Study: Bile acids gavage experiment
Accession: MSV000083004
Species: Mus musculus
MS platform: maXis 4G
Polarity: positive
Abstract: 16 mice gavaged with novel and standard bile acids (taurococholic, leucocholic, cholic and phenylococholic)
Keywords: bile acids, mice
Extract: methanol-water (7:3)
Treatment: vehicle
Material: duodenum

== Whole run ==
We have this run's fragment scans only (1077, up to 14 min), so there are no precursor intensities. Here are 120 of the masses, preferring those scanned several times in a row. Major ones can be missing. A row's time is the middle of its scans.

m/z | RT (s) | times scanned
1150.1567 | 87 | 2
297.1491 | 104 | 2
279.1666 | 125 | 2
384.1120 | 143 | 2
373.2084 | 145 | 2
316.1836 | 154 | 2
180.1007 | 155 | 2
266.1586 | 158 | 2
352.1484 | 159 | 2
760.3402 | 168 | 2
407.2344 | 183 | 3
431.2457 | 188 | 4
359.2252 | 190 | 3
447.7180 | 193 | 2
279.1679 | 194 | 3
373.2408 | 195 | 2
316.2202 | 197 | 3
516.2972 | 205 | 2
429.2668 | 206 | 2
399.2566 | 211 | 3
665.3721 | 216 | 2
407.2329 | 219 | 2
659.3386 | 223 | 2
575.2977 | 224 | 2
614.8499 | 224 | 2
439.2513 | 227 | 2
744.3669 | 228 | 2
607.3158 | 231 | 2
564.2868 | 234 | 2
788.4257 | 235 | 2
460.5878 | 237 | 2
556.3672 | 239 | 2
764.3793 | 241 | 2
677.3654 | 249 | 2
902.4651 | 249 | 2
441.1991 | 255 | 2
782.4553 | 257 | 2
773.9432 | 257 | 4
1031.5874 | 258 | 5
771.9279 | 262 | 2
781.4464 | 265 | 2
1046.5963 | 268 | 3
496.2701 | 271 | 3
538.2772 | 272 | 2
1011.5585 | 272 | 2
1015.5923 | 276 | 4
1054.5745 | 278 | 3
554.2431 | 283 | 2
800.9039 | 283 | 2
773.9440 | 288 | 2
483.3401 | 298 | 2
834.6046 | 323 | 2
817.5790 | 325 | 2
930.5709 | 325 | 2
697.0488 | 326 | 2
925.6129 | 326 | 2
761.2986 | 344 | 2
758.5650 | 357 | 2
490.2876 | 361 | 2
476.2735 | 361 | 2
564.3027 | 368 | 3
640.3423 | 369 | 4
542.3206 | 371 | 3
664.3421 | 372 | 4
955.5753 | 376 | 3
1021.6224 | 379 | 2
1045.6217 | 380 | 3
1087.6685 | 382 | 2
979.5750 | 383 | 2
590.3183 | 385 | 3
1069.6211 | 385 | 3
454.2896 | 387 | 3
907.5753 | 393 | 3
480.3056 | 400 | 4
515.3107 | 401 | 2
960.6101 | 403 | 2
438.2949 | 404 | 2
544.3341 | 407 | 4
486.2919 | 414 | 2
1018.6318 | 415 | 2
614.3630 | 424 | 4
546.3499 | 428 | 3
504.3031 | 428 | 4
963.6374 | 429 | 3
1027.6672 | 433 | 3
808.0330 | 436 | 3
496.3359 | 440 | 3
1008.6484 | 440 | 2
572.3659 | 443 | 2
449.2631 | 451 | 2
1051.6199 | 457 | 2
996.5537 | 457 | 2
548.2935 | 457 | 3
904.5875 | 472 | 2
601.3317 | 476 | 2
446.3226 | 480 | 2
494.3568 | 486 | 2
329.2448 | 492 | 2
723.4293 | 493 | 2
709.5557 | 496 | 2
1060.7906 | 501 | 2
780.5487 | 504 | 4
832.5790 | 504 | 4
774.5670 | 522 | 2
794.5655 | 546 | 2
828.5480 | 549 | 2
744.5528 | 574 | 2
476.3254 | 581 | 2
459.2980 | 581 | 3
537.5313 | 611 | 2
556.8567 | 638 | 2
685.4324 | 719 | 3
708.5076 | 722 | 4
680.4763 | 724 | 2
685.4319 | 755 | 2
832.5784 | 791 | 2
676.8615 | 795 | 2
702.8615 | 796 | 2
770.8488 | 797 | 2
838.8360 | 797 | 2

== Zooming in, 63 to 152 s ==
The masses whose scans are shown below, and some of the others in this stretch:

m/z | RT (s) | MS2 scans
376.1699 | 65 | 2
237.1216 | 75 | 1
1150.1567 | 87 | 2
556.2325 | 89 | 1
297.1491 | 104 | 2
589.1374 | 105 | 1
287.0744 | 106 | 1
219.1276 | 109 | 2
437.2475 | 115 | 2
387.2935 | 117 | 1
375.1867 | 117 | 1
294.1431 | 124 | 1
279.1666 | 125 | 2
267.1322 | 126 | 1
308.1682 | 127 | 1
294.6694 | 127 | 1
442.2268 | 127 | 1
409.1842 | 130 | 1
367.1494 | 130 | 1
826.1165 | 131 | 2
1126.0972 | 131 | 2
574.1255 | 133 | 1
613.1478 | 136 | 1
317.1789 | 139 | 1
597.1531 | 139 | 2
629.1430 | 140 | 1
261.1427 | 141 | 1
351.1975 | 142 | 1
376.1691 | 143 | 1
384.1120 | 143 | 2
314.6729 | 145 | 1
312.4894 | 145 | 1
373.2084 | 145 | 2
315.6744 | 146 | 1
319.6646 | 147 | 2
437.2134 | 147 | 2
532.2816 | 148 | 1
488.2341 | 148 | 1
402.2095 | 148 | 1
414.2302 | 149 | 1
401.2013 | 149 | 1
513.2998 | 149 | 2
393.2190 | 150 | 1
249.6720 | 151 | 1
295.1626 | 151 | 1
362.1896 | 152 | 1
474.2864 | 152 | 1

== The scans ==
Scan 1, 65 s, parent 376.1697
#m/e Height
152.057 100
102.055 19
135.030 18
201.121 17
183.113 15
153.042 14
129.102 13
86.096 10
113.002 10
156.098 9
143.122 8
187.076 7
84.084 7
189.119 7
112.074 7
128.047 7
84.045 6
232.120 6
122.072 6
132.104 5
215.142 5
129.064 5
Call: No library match. No formula scored well. Small ions: 102.055 C4H8NO2+, 84.045 C4H6NO+.

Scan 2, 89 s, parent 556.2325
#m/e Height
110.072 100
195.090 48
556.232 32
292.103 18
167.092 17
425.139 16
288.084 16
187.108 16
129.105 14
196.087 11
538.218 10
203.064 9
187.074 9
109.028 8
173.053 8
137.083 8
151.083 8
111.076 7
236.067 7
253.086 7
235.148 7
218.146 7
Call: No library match. No formula scored well. Small ions: 167.092 C6H15O5+.

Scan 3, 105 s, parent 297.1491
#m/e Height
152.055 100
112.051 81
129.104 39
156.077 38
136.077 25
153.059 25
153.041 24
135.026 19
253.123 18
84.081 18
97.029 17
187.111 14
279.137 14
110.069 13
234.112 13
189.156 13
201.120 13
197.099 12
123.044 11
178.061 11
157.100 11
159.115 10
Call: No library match. No formula scored well. Small ions: 136.077 C8H10NO+, 112.051 C4H6N3O+, 97.029 C5H5O2+, 84.081 C5H10N+.

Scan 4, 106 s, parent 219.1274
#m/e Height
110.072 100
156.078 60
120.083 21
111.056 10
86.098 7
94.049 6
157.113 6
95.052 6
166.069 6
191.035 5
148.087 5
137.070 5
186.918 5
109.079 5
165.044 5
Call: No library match. No formula scored well.

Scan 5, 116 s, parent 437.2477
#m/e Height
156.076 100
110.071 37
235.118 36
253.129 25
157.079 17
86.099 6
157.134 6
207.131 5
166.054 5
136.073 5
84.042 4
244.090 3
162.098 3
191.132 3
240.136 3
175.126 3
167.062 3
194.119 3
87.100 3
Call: C20H33N6O5+; most likely C20H32N6O5 as [M+H]+. No structure assigned. A better scan would help confirm this.
Possible structures for C20H32N6O5 [M+H]+ (probability): CCC(C)C(NC(=O)C(C)N)C(=O)N1CCCC1C(=O)NC(Cc1cnc[nH]1)C(=O)O (in silico): 9% | CC(C)CC(NC(=O)C(C)N)C(=O)N1CCCC1C(=O)NC(Cc1cnc[nH]1)C(=O)O (in silico): 6% | none of these: 85%
Assigned peaks: 110.071 = C5H8N3+ | 136.073 = C3H10N3O3+ | 156.076 = C6H10N3O2+ | 157.134 = C8H17N2O+ | 253.129 = C11H17N4O3+

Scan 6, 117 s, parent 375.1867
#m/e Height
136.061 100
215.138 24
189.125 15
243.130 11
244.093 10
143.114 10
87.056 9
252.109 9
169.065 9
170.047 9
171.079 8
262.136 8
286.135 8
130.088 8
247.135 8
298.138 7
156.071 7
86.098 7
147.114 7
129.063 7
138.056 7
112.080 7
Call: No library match. No formula scored well. Small ions: 147.114 C6H15N2O2+, 87.056 C3H7N2O+.

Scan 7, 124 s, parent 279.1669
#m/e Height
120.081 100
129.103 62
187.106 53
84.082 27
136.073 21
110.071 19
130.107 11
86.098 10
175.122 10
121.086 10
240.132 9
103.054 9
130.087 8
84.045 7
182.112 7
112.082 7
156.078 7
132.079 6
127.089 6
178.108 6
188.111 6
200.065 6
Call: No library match. No formula scored well. Small ions: 130.087 C6H12NO2+, 129.103 C6H13N2O+, 84.045 C4H6NO+.

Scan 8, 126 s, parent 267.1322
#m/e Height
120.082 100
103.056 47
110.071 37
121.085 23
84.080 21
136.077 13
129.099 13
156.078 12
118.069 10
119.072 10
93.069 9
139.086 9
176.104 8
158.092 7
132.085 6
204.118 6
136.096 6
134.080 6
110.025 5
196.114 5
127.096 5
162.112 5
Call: Tentative composition C13H19N2O4+. Likely class: Carboxylic acids and derivatives.
Assigned peaks: 84.080 = C5H10N+ | 110.025 = C5H4NO2+ | 120.082 = C8H10N+ | 136.077 = C8H10NO+ | 139.086 = C7H11N2O+ | 162.112 = C7H16NO3+

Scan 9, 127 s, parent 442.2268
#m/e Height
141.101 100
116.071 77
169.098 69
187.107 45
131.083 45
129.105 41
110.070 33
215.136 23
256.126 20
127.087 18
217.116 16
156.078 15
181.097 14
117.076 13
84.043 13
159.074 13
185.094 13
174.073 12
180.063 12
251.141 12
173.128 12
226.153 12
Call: C19H32N5O7+; most likely C19H31N5O7 as [M+H]+. No structure assigned. A better scan would help confirm this.
Possible structures for C19H31N5O7 [M+H]+ (probability): CC(N)C(=O)NC(CO)C(=O)N1CCCC1C(=O)NC(C)C(=O)N1CCCC1C(=O)O (in silico): 9% | CC(NC(=O)C1CCCN1C(=O)C(C)NC(=O)C(N)CO)C(=O)N1CCCC1C(=O)O (in silico): 5% | none of these: 86%
Assigned peaks: 116.071 = C5H10NO2+ | 127.087 = C6H11N2O+ | 131.083 = C5H11N2O2+ | 169.098 = C8H13N2O2+ | 181.097 = C9H13N2O2+ | 187.107 = C8H15N2O3+ | 256.126 = C6H18N5O6+

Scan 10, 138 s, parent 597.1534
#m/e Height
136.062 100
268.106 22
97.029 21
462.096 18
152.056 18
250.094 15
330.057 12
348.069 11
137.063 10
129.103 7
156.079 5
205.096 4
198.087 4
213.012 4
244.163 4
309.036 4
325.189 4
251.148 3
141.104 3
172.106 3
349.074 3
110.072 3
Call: [M+H]+ of C20H25N10O10P; a weak lead is Nc1ncnc2c1ncn2C1OC(COP(=O)(O)OC2C(CO)OC(n3cnc4c(N)ncnc43)C2O)C(O)C1O or something close to it. Likely class: Purine nucleotides.
Possible structures for C20H25N10O10P [M+H]+ (probability): Nc1ncnc2c1ncn2C1OC(COP(=O)(O)OC2C(CO)OC(n3cnc4c(N)ncnc43)C2O)C(O)C1O: 31% | Nc1ncnc2c1ncn2C1OC(COP(=O)(O)OC2C(O)C(CO)OC2n2cnc3c(N)ncnc32)C(O)C1O: 10% | Nc1ncnc2c1ncn2C1OC(COP(=O)(O)OCC2OC(n3cnc4c(N)ncnc43)C(O)C2O)C(O)C1O: 4% | COC1OC(n2cnc3c(N)ncnc32)C(O)C1OP(=O)(O)OCC1OC(n2cnc3c(N)ncnc32)C(O)C1O: 4% | none of these: 51%
Assigned peaks: 97.029 = C5H5O2+ | 129.103 = C6H13N2O+ | 136.062 = C5H6N5+ | 156.079 = C4H15NO3P+

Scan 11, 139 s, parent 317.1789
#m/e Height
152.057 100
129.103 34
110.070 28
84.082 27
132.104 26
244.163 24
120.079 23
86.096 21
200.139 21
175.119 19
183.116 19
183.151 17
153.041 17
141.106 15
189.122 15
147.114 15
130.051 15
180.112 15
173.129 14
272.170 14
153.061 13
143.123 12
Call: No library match. No formula scored well. Small ions: 173.129 C8H17N2O2+, 129.103 C6H13N2O+, 84.082 C5H10N+.

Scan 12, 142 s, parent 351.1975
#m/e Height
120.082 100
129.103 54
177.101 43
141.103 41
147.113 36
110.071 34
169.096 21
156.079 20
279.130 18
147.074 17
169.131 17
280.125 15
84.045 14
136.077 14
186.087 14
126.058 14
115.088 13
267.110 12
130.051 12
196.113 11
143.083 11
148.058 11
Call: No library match. No formula scored well. Small ions: 147.113 C6H15N2O2+, 141.103 C7H13N2O+, 130.051 C5H8NO3+, 129.103 C6H13N2O+, 120.082 C8H10N+, 115.088 C5H11N2O+, 110.071 C5H8N3+.

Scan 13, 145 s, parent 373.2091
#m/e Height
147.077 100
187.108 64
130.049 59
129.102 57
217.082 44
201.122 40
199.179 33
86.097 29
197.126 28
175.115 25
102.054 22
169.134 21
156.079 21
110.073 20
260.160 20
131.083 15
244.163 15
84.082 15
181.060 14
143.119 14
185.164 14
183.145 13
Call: Possibly a dimer of the ion at 187.108. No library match. No formula scored well. Small ions: 169.134 C9H17N2O+, 147.077 C5H11N2O3+, 143.119 C7H15N2O+.

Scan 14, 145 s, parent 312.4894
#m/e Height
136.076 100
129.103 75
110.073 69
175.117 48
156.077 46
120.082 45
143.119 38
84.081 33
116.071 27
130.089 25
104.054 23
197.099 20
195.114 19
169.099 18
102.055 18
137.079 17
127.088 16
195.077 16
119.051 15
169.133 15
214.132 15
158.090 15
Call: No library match. No formula scored well. Small ions: 102.055 C4H8NO2+, 84.081 C5H10N+.

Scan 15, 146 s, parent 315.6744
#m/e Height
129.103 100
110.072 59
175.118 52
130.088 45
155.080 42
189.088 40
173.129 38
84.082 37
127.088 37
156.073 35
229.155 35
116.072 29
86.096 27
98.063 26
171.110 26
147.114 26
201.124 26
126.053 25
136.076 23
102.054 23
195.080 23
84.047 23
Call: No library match. No formula scored well. Small ions: 86.096 C5H12N+.

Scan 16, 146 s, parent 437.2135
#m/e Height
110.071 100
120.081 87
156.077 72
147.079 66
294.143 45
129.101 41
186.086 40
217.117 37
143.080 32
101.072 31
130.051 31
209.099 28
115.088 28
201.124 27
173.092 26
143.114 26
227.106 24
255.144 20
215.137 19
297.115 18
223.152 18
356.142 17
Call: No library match. No formula scored well. Small ions: 173.092 C7H13N2O3+, 156.077 C6H10N3O2+, 120.081 C8H10N+, 110.071 C5H8N3+, 101.072 C4H9N2O+.

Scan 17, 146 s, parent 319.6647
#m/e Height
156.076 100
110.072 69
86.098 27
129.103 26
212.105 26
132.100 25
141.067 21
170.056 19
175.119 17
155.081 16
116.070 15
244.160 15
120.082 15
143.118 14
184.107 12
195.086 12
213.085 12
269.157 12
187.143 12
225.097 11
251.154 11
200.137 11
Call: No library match. No formula scored well. Small ions: 116.070 C5H10NO2+.

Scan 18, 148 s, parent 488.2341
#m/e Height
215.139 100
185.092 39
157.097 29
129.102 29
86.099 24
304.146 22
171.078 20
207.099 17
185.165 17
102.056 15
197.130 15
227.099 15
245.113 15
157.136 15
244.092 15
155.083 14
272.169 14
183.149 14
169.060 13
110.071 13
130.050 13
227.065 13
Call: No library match. No formula scored well. Small ions: 157.097 C7H13N2O2+, 130.050 C5H8NO3+, 129.102 C6H13N2O+, 110.071 C5H8N3+.

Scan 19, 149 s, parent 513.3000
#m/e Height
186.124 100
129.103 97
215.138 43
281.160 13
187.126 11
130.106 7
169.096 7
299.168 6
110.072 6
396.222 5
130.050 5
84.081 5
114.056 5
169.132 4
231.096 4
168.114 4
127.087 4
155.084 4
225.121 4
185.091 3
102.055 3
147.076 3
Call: C23H41N6O7+; most likely C23H40N6O7 as [M+H]+. No structure assigned.
Possible structures for C23H40N6O7 [M+H]+ (probability): CC(=O)NC(C)C(=O)NCC(=O)NC(CCCCN)C(=O)N1CCCC1C(=O)NC(C(=O)O)C(C)C (in silico): 13% | none of these: 87%
Assigned peaks: 84.081 = C5H10N+ | 110.072 = C5H8N3+ | 114.056 = C5H8NO2+ | 129.103 = C6H13N2O+ | 130.050 = C5H8NO3+ | 168.114 = C8H14N3O+ | 186.124 = C8H16N3O2+ | 281.160 = C12H25O7+ | 299.168 = C8H23N6O6+

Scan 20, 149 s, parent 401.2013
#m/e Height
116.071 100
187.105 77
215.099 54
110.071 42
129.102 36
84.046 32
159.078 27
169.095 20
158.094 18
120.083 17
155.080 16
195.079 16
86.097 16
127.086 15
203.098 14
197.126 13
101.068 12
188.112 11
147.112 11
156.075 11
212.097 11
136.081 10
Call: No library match. No formula scored well. Small ions: 129.102 C6H13N2O+, 116.071 C5H10NO2+, 110.071 C5H8N3+, 86.097 C5H12N+.

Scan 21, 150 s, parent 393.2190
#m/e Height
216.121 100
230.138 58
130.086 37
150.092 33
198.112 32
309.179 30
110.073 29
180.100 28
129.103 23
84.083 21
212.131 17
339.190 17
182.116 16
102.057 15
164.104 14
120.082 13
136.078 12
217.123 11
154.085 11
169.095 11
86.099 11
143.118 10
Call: Tentative composition C17H33N2O8+. A better scan would help confirm this.

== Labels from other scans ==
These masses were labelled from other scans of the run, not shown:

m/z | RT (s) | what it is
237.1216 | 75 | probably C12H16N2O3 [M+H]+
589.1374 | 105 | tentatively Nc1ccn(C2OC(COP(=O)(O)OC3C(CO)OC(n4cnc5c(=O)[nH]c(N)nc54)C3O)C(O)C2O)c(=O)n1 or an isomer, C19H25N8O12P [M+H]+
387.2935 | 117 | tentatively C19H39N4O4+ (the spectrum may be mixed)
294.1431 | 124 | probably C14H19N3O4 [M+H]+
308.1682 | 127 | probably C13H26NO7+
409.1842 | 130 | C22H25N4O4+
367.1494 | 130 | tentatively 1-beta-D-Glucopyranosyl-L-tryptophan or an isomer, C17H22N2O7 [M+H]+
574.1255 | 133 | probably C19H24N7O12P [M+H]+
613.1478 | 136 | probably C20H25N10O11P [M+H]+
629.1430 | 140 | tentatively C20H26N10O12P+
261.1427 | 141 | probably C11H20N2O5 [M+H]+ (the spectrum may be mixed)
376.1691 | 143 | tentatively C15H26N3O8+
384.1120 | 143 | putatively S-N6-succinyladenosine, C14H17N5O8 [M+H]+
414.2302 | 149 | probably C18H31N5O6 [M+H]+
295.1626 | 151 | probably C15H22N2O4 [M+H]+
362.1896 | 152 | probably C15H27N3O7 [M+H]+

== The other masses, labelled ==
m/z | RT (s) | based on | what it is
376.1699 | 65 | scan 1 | not assigned
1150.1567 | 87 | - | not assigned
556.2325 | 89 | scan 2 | not assigned
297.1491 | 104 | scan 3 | not assigned
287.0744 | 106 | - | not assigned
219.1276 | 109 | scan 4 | not assigned
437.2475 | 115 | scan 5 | probably C20H32N6O5 [M+H]+
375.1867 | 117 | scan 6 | not assigned
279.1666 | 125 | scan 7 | not assigned
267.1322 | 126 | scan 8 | tentatively C13H19N2O4+
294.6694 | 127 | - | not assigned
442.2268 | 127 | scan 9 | probably C19H31N5O7 [M+H]+
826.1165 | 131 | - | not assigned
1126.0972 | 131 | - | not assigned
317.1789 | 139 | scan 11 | not assigned
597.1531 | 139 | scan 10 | tentatively Nc1ncnc2c1ncn2C1OC(COP(=O)(O)OC2C(CO)OC(n3cnc4c(N)ncnc43)C2O)C(O)C1O or an isomer, C20H25N10O10P [M+H]+
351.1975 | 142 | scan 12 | not assigned
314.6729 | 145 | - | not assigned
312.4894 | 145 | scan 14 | not assigned
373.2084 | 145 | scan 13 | not assigned
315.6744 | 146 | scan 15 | not assigned
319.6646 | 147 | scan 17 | not assigned
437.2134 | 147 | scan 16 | not assigned
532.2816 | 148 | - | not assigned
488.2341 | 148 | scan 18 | not assigned
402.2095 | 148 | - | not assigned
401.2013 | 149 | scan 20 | not assigned
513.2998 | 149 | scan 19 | probably C23H40N6O7 [M+H]+
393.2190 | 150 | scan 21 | tentatively C17H33N2O8+
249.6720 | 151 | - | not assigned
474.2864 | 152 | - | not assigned